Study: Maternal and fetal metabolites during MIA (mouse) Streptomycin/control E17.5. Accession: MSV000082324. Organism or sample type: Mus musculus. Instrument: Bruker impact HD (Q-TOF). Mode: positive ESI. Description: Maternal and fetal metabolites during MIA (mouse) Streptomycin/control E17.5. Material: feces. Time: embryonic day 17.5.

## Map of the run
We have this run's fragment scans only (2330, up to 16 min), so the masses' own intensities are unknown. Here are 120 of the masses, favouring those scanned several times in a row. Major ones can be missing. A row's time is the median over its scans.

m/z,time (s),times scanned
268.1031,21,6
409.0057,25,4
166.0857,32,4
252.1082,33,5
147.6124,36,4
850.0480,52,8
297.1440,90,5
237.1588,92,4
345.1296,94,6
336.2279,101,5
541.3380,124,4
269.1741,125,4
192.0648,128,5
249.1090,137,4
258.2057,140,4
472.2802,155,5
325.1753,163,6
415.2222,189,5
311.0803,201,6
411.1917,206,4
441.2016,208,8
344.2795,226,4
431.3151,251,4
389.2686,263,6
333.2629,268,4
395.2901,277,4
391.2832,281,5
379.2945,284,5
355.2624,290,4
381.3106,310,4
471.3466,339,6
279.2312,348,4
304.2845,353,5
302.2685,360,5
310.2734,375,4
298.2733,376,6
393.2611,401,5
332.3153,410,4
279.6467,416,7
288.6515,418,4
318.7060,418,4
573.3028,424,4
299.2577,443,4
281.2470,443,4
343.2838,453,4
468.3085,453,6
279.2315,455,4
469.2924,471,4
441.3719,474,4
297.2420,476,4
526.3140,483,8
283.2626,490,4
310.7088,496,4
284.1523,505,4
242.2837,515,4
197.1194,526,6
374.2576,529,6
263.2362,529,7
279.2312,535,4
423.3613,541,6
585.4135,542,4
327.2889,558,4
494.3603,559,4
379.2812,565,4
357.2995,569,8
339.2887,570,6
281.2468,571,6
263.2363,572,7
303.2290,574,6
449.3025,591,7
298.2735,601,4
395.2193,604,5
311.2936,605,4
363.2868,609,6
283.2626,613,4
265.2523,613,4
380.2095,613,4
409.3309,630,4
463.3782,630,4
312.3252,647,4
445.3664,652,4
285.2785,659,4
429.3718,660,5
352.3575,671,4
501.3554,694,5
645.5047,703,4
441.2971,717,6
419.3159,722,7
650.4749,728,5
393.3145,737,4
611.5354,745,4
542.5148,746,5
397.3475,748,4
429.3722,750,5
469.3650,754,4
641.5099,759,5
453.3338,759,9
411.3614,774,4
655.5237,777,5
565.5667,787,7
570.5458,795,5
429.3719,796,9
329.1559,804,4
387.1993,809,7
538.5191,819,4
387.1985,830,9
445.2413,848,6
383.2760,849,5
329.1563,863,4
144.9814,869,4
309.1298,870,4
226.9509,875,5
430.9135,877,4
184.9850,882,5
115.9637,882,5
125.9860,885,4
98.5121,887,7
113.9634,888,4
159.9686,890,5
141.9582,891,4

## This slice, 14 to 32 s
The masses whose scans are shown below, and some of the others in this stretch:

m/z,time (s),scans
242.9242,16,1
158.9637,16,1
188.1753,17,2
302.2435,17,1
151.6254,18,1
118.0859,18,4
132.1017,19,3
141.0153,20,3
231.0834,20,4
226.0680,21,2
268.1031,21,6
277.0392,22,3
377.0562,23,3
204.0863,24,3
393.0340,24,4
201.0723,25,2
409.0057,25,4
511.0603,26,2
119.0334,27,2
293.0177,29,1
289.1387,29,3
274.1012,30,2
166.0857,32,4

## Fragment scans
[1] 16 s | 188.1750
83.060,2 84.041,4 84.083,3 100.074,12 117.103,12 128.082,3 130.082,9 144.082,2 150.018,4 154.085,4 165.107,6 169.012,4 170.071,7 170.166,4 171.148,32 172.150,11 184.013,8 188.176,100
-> Likely formula C9H21N3O ([M+H]+, ion C9H22N3O+).

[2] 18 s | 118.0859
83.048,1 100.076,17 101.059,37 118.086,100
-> Ion formula C5H12NO2+; adduct and structure open. Estimated probability 1.00.
Peaks: 100.076 = C5H10NO+ loss of H2O; 101.059 = C5H9O2+ loss of NH3; 118.086 = precursor

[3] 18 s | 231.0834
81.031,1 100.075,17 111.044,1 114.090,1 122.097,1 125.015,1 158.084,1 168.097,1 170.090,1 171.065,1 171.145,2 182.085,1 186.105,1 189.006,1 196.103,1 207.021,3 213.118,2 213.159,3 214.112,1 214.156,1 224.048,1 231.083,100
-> Ion formula probably C8H16NaO6+. The call may need more than this one scan.

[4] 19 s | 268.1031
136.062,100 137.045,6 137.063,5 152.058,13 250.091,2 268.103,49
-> [M+H]+ of C10H13N5O4, probably Adenosine, Nc1ncnc2c1ncn2C1OC(CO)C(O)C1O. Estimated probability 0.89.
Peaks: 136.062 = C5H6N5+ protonated adenine; 137.045 = C5H5N4O+ loss of C5H9NO3; 152.058 = C7H8N2O2+•; 268.103 = precursor
Chance of each structure for C10H13N5O4 [M+H]+: Adenosine, Nc1ncnc2c1ncn2C1OC(CO)C(O)C1O: 89%; not listed: 11%

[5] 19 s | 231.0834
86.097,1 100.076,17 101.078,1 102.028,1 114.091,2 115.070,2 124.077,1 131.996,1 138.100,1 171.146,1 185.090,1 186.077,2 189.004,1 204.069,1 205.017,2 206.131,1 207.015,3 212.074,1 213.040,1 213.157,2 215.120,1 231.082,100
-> Low-mass fragments fit 100.076 C5H10NO+.

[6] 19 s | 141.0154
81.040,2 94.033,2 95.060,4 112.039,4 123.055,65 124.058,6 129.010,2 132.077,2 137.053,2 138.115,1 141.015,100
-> Unassigned.

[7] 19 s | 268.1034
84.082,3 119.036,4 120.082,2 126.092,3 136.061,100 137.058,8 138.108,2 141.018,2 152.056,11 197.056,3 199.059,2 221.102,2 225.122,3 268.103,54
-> [M+H]+ of C10H13N5O4, probably Adenosine, Nc1ncnc2c1ncn2C1OC(CO)C(O)C1O. Estimated probability 0.72.
Peaks: 136.061 = C5H6N5+ protonated adenine; 152.056 = C5H6N5O+ loss of C5H8O3; 268.103 = precursor
Chance of each structure for C10H13N5O4 [M+H]+: Adenosine, Nc1ncnc2c1ncn2C1OC(CO)C(O)C1O: 72%; not listed: 28%

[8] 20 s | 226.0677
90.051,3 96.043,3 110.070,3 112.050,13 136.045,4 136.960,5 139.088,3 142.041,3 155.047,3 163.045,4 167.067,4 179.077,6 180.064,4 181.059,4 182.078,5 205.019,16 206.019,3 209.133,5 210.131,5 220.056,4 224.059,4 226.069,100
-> Ion formula probably C8H13NNaO5+. Another ion of the same compound would help confirm this.

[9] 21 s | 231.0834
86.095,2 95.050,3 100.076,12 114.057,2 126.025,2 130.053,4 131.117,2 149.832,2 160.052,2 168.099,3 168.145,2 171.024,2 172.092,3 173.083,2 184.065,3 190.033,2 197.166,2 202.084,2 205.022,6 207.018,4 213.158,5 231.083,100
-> Low-mass fragments fit 100.076 C5H10NO+, 95.050 C6H7O+.

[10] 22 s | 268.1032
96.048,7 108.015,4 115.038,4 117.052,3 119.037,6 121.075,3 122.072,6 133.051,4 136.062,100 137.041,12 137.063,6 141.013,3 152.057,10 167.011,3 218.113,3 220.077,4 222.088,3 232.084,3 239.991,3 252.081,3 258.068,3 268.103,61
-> Likely formula C10H13N5O4 ([M+H]+, ion C10H14N5O4+). Estimated probability 0.81.
Peaks: 136.062 = C5H6N5+ loss of C5H8O4; 152.057 = C5H6N5O+ loss of C5H8O3; 268.103 = precursor
Chance of each structure for C10H13N5O4 [M+H]+: Adenosine, Nc1ncnc2c1ncn2C1OC(CO)C(O)C1O: 34%; 2-(hydroxymethyl)-5-(2-imino-1H-purin-9-yl)oxolane-3,4-diol, N=c1nc2c(c[nH]1)ncn2C1OC(CO)C(O)C1O: 6%; 2-(6-aminopurin-9-yl)-5-(hydroxymethyl)oxolane-2,3-diol, Nc1ncnc2c1ncn2C1(O)OC(CO)CC1O: 4%; not listed: 56%

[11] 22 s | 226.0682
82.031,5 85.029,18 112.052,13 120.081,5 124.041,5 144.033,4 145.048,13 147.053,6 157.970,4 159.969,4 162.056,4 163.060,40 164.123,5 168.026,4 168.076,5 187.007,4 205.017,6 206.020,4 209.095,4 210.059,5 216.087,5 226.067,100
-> Ion formula probably C8H13NNaO5+. Another ion of the same compound would help confirm this. Estimated probability 0.82.
Peaks: 85.029 = C4H5O2+ loss of C4H8NNaO3; 163.060 = C6H11O5+ loss of C2H2NNa; 168.026 = C5H7NNaO4+ loss of C3H6O; 226.067 = precursor

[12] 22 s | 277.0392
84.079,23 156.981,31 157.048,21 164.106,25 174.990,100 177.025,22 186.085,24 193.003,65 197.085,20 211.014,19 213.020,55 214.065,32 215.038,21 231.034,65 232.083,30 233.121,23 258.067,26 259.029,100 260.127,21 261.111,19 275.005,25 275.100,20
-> Mass differences fit H2O to 259.029, CH2O2 to 231.034.

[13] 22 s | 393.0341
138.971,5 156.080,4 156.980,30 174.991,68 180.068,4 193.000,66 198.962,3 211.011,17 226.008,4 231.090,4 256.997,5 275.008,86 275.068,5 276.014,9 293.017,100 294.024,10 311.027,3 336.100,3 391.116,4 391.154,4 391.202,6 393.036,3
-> Likely metal adduct ion. Estimated probability 0.52.

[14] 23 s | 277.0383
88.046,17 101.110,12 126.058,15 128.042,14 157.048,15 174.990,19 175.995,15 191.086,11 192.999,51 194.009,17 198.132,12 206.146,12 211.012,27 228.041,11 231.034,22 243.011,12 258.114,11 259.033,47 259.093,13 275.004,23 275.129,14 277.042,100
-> Mass differences fit CH2O2 to 231.034.

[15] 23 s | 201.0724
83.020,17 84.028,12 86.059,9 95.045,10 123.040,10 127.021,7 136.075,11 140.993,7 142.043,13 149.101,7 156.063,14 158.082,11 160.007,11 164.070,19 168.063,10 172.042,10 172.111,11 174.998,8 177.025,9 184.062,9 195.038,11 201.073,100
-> Low-mass fragments fit 136.075 C8H10NO+. Possible markers: 136.075 (tyrosine immonium).

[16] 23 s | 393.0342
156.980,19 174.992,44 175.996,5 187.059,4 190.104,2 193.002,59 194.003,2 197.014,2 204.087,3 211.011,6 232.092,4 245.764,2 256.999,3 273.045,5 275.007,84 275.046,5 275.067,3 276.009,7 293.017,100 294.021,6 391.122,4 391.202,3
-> Likely metal adduct ion. Estimated probability 0.52.

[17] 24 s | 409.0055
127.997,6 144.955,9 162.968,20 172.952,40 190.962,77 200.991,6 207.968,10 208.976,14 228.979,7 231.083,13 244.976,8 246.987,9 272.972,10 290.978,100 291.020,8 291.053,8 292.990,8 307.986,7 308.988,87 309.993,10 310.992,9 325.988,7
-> Likely inorganic or metal-containing ion. Estimated probability 0.80.

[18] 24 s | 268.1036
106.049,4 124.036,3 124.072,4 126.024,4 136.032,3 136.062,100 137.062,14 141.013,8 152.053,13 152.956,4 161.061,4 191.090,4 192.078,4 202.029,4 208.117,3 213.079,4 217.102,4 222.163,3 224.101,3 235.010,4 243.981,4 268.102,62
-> [M+H]+ of C10H13N5O4; a weak lead is Adenosine, Nc1ncnc2c1ncn2C1OC(CO)C(O)C1O or something close to it. Estimated probability 0.54.
Peaks: 106.049 = C3H8NO3+ loss of C7H6N4O; 136.062 = C5H6N5+ loss of C5H8O4; 268.102 = precursor
Chance of each structure for C10H13N5O4 [M+H]+: Adenosine, Nc1ncnc2c1ncn2C1OC(CO)C(O)C1O: 25%; 2-(hydroxymethyl)-5-(2-imino-1H-purin-9-yl)oxolane-3,4-diol, N=c1nc2c(c[nH]1)ncn2C1OC(CO)C(O)C1O: 5%; not listed: 70%

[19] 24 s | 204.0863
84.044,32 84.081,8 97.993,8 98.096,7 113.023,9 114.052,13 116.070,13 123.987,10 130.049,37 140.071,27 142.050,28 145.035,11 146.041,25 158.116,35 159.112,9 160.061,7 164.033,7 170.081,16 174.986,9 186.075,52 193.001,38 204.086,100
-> Ion formula C8H14NO5+; adduct and structure open.

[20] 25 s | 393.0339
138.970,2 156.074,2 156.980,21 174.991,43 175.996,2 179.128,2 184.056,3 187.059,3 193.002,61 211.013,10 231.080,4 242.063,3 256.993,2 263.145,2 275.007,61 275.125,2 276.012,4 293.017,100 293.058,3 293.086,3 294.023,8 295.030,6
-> Likely metal adduct ion. Estimated probability 0.52.

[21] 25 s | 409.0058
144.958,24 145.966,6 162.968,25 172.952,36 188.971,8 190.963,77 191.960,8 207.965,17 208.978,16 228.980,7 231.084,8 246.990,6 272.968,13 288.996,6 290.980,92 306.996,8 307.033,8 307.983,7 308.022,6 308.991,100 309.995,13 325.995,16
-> Likely inorganic or metal-containing ion. Estimated probability 0.80.

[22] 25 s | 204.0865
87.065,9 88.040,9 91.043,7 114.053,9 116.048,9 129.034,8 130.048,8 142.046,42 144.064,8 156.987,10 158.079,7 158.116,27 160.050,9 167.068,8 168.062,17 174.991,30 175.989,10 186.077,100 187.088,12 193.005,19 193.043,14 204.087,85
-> Ion formula C8H14NO5+; adduct and structure open. A better scan would help confirm this.

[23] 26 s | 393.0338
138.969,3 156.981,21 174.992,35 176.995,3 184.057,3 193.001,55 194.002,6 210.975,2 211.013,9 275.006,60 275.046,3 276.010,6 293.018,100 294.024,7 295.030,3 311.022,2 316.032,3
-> Ranked ion formulas (unconfirmed): C11H13N4O10S+ 0.40.

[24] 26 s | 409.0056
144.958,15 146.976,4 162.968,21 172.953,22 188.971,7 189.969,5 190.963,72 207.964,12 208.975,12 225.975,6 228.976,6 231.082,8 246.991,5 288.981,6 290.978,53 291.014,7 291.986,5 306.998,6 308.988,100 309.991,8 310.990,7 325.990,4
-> Likely inorganic or metal-containing ion. Estimated probability 0.80.

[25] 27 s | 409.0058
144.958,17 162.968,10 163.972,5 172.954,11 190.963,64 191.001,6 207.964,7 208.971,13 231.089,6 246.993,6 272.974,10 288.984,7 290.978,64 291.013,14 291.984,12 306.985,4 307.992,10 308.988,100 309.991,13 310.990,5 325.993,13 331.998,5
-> Likely inorganic or metal-containing ion. Estimated probability 0.80.

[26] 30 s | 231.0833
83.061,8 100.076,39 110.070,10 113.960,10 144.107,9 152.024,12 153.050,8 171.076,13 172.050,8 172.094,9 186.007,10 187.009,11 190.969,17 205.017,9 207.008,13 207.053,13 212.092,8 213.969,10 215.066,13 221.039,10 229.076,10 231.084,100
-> Low-mass fragments fit 171.076 C7H11N2O3+, 100.076 C5H10NO+.

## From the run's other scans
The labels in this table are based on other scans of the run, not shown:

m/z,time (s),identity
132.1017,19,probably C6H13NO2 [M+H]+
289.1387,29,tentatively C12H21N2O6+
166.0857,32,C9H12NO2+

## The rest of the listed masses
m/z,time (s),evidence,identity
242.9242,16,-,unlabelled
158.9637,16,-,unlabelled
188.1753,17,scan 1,probably C9H21N3O [M+H]+
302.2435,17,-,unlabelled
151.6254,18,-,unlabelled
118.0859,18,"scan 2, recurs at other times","C5H12NO2+ (perhaps background, or a peak's tail)"
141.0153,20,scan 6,unlabelled
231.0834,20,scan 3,tentatively C8H16NaO6+
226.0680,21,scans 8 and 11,tentatively C8H13NNaO5+
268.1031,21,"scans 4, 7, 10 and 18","likely Adenosine, C10H13N5O4 [M+H]+"
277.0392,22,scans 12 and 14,unlabelled
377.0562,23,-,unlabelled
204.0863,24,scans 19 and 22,probably C8H14NO5+
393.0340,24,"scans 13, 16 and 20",probably a metal adduct ion
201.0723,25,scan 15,unlabelled
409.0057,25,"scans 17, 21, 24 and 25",probably an inorganic or metal-containing ion
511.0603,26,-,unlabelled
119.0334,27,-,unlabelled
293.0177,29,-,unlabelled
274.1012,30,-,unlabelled